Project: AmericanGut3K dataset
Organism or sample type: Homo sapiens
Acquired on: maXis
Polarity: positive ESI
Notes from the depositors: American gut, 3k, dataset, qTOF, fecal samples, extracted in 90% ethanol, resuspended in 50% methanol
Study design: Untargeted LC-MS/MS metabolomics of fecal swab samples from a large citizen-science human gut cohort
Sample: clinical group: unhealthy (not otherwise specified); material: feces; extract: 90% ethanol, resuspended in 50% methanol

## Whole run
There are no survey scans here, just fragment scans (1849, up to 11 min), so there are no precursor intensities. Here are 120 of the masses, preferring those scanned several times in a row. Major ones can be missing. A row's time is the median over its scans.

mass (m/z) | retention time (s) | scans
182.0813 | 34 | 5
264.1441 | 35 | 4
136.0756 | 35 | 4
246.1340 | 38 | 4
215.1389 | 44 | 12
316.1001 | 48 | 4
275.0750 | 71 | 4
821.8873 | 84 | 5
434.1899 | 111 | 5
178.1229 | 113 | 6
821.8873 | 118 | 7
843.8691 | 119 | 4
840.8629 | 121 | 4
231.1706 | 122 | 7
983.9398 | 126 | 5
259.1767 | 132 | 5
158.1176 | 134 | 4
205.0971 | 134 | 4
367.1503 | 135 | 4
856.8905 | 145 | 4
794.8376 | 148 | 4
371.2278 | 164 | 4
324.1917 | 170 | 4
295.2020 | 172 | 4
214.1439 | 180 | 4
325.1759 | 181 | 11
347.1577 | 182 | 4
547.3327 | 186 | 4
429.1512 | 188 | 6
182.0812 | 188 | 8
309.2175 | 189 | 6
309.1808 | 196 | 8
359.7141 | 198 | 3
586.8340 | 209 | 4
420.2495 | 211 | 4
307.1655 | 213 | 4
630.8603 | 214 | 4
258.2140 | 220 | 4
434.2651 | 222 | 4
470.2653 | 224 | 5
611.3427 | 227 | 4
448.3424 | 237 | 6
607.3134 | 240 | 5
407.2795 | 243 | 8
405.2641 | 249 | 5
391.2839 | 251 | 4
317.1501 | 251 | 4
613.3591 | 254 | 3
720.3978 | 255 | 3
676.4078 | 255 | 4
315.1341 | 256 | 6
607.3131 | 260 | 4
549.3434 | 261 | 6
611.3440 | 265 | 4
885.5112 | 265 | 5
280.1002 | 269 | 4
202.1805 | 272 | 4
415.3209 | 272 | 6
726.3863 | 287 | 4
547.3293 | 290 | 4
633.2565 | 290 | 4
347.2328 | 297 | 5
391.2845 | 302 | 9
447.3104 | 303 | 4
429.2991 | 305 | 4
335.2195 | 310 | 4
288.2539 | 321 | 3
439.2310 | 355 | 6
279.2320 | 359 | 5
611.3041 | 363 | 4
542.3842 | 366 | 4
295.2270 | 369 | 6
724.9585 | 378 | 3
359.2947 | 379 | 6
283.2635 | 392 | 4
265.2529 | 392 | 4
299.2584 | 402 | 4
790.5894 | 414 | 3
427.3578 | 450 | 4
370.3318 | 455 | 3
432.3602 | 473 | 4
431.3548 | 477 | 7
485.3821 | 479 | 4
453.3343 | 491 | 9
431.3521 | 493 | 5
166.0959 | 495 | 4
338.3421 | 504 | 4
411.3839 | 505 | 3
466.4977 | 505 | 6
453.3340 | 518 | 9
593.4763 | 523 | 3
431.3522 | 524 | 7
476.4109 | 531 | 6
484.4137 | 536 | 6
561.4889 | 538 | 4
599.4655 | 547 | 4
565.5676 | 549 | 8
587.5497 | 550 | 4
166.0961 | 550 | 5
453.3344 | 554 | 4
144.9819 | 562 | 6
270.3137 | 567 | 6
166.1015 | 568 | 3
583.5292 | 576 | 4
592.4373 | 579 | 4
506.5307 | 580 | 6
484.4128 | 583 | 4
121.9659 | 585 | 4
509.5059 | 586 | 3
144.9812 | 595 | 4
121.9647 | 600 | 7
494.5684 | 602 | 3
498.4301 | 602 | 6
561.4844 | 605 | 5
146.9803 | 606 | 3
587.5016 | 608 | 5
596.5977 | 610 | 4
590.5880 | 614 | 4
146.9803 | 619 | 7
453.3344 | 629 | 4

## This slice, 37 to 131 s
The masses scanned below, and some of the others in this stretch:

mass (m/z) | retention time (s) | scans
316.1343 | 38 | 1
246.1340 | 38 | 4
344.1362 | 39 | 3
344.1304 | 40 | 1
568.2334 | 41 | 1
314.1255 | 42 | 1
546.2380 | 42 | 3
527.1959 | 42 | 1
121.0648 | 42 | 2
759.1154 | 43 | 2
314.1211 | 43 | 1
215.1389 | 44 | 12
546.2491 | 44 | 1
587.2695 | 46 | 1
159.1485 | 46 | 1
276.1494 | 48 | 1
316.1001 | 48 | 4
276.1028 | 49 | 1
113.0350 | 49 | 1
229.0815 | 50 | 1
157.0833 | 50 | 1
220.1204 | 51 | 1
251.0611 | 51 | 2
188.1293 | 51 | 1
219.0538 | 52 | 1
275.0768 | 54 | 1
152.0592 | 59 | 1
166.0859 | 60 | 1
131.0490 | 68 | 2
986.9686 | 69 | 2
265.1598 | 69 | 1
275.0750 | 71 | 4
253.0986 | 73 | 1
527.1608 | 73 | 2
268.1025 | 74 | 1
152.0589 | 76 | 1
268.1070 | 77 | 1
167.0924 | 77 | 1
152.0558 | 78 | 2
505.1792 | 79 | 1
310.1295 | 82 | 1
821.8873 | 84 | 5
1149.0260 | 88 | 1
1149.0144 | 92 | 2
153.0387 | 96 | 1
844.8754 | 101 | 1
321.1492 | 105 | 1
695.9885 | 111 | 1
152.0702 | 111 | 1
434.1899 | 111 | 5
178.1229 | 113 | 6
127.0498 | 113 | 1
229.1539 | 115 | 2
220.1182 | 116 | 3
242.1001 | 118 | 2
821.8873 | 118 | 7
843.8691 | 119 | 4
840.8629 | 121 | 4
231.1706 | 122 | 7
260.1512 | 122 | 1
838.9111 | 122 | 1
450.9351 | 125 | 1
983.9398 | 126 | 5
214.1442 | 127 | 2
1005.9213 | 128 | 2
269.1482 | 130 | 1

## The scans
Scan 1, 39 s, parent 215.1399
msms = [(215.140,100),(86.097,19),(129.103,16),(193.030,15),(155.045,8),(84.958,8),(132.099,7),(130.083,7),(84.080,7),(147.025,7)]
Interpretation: Ion formula C10H19N2O3+; adduct and structure open. This scan alone may not settle the call.

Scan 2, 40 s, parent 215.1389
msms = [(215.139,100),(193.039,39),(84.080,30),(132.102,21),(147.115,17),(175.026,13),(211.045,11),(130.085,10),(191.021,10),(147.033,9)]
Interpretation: Ion formula C10H19N2O3+; adduct and structure open. This scan alone may not settle the call.

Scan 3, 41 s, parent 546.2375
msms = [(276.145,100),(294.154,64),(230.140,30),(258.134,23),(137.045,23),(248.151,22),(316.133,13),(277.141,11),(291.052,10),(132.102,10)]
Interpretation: By mass alone: 132.102 C6H14NO2+. No formula scored well. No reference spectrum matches.

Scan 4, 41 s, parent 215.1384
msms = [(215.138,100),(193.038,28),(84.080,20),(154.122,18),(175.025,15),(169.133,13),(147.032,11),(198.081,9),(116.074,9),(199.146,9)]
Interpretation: Best ion formula, uncertain: C10H19N2O3+. This scan alone may not settle the call.

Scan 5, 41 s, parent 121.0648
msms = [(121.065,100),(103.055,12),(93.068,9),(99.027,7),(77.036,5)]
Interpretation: Ion formula C8H9O+; adduct and structure open.

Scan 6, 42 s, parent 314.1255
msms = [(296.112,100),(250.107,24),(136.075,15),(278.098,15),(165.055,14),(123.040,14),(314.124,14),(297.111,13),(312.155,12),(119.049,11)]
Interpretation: No formula scored well. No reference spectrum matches.

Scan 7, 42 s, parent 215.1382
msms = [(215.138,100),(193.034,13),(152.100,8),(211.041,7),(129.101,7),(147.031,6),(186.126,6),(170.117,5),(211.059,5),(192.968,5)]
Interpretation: Best ion formula, uncertain: C10H19N2O3+. This scan alone may not settle the call.

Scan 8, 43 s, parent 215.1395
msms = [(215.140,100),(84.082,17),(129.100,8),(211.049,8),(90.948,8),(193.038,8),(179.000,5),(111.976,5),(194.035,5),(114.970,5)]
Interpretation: Ion formula C10H19N2O3+; adduct and structure open. This scan alone may not settle the call.

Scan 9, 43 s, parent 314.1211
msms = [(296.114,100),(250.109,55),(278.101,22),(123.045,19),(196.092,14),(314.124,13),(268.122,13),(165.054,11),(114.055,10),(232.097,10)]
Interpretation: Neutral losses: 2 H2O to 278.101. By mass alone: 123.045 C7H7O2+, 114.055 C5H8NO2+. No formula scored well. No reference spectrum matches.

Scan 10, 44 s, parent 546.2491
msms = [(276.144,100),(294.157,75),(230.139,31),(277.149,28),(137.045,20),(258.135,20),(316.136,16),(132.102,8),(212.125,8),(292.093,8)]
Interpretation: By mass alone: 137.045 C5H5N4O+, 132.102 C6H14NO2+. No formula scored well. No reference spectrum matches.

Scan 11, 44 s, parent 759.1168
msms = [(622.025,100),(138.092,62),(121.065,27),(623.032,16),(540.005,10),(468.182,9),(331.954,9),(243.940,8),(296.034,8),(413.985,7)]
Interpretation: By mass alone: 138.092 C8H12NO+, 121.065 C8H9O+. No formula scored well. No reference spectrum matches.

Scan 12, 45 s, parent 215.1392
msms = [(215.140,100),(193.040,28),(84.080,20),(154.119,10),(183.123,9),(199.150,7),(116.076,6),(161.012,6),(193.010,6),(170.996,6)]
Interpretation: Ion formula C10H19N2O3+; adduct and structure open. This scan alone may not settle the call.

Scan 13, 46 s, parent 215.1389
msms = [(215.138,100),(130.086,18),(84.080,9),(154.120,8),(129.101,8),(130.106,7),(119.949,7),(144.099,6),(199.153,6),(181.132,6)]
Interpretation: Best ion formula, uncertain: C10H19N2O3+.

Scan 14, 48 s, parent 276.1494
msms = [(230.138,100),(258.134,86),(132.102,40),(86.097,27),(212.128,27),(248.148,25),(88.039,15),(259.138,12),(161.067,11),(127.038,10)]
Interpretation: By mass alone: 132.102 C6H14NO2+. No formula scored well. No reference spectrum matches.

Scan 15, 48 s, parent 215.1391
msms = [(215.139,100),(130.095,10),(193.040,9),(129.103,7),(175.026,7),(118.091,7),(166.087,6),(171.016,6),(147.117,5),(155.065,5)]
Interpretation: Ion formula C10H19N2O3+; adduct and structure open. This scan alone may not settle the call.

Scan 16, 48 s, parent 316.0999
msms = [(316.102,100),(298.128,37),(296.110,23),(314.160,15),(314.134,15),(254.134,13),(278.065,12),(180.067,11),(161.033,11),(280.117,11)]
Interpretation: Ion formula C11H19NNaO8+; adduct and structure open. Another ion of the same compound would help confirm this.

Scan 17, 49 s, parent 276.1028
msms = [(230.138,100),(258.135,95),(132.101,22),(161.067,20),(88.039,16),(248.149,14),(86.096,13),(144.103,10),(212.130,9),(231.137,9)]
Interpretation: By mass alone: 88.039 C3H6NO2+, 86.096 C5H12N+. No formula scored well. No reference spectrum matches.

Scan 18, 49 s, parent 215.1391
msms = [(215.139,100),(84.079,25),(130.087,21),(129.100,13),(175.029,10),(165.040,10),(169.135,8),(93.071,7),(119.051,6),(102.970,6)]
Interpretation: Ion formula C10H19N2O3+; adduct and structure open. This scan alone may not settle the call.

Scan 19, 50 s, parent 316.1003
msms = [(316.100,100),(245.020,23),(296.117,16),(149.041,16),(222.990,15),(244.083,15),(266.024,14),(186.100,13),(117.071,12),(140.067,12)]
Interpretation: Ion formula C11H19NNaO8+; adduct and structure open. Another ion of the same compound would help confirm this.

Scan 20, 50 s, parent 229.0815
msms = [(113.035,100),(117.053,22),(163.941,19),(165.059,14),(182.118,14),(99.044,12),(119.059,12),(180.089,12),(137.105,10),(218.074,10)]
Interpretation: Likely formula C9H12N2O5 ([M+H]+, ion C9H13N2O5+).
Chance of each structure for C9H12N2O5 [M+H]+: deoxyuridine, O=c1ccn(C2CC(O)C(CO)O2)c(=O)[nH]1, p=0.26; CC1OC(n2ccc(=O)[nH]c2=O)C(O)C1O, p=0.05; not listed, p=0.69
Assigned peaks: m/z 119.059 C7H7N2+; m/z 113.035 C4H5N2O2+; m/z 99.044 C5H7O2+

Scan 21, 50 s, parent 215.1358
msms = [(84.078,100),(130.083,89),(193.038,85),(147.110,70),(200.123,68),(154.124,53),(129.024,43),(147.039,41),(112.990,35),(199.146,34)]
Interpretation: No formula scored well. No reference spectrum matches.

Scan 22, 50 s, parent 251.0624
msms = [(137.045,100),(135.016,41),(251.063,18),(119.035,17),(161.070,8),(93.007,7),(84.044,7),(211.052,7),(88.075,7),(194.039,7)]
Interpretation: Likely formula C9H12N2O5 ([M+Na]+, ion C9H12N2NaO5+). Another ion of the same compound would help confirm this.
Assigned peaks: m/z 251.063 precursor; m/z 135.016 C4H4N2NaO2+; m/z 93.007 C4HN2O+; m/z 88.075 C4H10NO+; m/z 84.044 C4H6NO+

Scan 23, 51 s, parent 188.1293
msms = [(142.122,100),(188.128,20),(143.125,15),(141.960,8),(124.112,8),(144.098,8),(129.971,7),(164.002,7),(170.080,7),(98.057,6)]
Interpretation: Neutral losses: CH2O2 to 142.122. By mass alone: 142.122 C8H16NO+, 124.112 C8H14N+. No formula scored well. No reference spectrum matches.

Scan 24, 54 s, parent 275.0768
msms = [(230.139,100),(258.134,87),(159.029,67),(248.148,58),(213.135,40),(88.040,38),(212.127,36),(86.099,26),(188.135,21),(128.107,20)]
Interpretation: No formula scored well. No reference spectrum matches.

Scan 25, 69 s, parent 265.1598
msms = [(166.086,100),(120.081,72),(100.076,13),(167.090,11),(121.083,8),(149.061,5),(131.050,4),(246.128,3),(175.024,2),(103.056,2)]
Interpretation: By mass alone: 100.076 C5H10NO+. No formula scored well. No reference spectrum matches.

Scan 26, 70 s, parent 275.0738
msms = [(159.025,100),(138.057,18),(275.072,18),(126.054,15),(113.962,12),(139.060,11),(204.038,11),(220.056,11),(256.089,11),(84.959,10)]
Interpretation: [M+Na]+ of C10H12N4O4; a weak lead is Deoxyinosine, O=c1[nH]cnc2c1ncn2C1CC(O)C(CO)O1 or something close to it. Another ion of the same compound would help confirm this.
Assigned peaks: m/z 275.072 precursor; m/z 220.056 C7H9N4NaO3+•; m/z 204.038 C7H7N3NaO3+ (C3H5NO lost); m/z 126.054 C6H8NO2+

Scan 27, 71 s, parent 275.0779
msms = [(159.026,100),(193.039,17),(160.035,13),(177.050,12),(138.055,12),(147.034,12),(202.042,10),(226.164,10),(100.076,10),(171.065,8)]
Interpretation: Tentative formulas, best first: C12H11N4O4+, score 0.56. The first would be C12H10N4O4 as [M+H]+. If C12H11N4O4+: fragment formulas: 160.035 C4H6N3O4+, 138.055 C7H8NO2+. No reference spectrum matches.

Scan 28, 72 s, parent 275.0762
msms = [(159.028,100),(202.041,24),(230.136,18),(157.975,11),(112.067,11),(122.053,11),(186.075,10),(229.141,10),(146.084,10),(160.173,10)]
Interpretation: Best ion formula, uncertain: C10H12N4NaO4+. Another ion of the same compound would help confirm this.
Assigned peaks: m/z 159.028 C5H4N4NaO+; m/z 146.084 C9H10N2+•

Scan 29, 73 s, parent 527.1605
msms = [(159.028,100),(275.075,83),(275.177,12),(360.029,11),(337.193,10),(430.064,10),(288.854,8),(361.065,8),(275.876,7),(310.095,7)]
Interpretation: Elutes with scan 26, and the two masses fit one molecule, C10H12N4O4, as [M+Na]+ there and [2M+Na]+ here. Going by this scan only: Tentative formulas, best first: C23H32N2O8PS+, score 0.12. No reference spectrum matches.

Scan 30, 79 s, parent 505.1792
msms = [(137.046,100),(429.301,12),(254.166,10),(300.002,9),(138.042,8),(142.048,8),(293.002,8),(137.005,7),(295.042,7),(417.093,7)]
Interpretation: [2M+H]+ of C10H12N4O4; a weak lead is Deoxyinosine, O=c1[nH]cnc2c1ncn2C1CC(O)C(CO)O1 or something close to it. Another ion of the same compound would help confirm this.
Assigned peaks: m/z 295.042 C9H7N6O6+

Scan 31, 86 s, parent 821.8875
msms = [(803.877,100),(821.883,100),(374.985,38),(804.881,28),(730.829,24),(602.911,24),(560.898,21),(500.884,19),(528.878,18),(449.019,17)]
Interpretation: C19H26I3N3O9, [M+H]+: Iohexol or an isomer (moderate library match). c1(C(=O)NCC(O)CO)c(I)c(C(=O)NCC(O)CO)c(I)c(N(CC(O)CO)C(C)=O)c1I. (Benzene and substituted derivatives)

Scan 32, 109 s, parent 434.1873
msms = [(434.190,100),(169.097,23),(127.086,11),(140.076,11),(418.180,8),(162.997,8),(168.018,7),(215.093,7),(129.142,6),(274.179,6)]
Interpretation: By mass alone: 169.097 C8H13N2O2+. No formula scored well. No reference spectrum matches.

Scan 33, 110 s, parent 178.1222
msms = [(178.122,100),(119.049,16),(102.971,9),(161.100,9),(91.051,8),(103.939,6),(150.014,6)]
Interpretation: Ion formula C11H16NO+; adduct and structure open.

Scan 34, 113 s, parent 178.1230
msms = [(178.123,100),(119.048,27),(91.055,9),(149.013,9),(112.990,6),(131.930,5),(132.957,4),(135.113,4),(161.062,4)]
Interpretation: Best ion formula, uncertain: C11H16NO+.

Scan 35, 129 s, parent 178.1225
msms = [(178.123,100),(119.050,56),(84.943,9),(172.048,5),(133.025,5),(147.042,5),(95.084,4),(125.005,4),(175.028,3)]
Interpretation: Ion formula C11H16NO+; adduct and structure open. This scan alone may not settle the call.
Assigned peaks: m/z 178.123 precursor; m/z 119.050 C8H7O+ (C3H9N lost); m/z 95.084 C7H11+ (C4H5NO lost)

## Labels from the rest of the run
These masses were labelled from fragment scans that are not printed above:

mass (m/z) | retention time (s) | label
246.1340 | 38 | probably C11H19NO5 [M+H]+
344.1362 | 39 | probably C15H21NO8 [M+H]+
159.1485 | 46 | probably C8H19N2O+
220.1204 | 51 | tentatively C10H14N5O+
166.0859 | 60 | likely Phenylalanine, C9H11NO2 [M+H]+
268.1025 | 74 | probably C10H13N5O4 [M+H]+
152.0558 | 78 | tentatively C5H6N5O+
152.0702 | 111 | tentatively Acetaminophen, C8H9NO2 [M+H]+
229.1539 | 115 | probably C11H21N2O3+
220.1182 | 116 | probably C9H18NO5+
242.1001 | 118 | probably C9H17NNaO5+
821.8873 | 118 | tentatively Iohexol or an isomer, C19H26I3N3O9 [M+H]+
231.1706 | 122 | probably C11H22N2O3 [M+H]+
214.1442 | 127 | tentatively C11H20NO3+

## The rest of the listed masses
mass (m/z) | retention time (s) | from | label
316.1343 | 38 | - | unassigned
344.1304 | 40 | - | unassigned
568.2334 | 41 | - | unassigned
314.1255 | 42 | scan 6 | unassigned
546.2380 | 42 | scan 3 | unassigned
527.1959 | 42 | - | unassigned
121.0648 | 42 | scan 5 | probably C8H9O+
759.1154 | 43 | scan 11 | unassigned
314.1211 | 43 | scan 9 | unassigned
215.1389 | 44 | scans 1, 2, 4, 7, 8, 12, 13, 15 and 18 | probably C10H19N2O3+
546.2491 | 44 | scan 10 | unassigned
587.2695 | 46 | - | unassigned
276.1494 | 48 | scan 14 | unassigned
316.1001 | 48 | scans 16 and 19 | probably C11H19NNaO8+
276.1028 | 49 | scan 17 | unassigned
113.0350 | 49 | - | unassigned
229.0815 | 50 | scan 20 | probably C9H12N2O5 [M+H]+
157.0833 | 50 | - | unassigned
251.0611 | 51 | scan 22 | probably C9H12N2O5 [M+Na]+
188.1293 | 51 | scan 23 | unassigned
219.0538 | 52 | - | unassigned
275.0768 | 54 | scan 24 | unassigned
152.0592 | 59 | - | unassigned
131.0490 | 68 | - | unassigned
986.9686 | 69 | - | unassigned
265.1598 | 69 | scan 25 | unassigned
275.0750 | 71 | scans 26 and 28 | tentatively Deoxyinosine or an isomer, C10H12N4O4 [M+Na]+
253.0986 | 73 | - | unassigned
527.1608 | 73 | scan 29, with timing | probably [2M+Na]+ of the molecule that gives 275.0750 (tentatively Deoxyinosine or an isomer)
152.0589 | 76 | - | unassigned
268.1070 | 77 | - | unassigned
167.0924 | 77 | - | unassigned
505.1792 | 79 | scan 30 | tentatively Deoxyinosine or an isomer, C10H12N4O4 [2M+H]+
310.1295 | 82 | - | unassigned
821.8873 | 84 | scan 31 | tentatively Iohexol or an isomer, C19H26I3N3O9 [M+H]+
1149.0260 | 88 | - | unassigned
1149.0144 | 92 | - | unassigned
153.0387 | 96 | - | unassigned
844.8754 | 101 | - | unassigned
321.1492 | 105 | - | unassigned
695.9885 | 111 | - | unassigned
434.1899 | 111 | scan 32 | unassigned
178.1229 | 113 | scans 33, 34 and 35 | probably C11H16NO+
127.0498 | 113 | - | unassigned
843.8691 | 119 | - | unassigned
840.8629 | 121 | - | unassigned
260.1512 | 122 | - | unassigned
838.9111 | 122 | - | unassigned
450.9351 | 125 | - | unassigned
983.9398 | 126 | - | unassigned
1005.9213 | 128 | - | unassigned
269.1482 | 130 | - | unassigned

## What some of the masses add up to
- At 71 s, 2 masses probably come from one molecule, tentatively Deoxyinosine or an isomer (C10H12N4O4): 275.0750 [M+Na]+ and 527.1608 [2M+Na]+.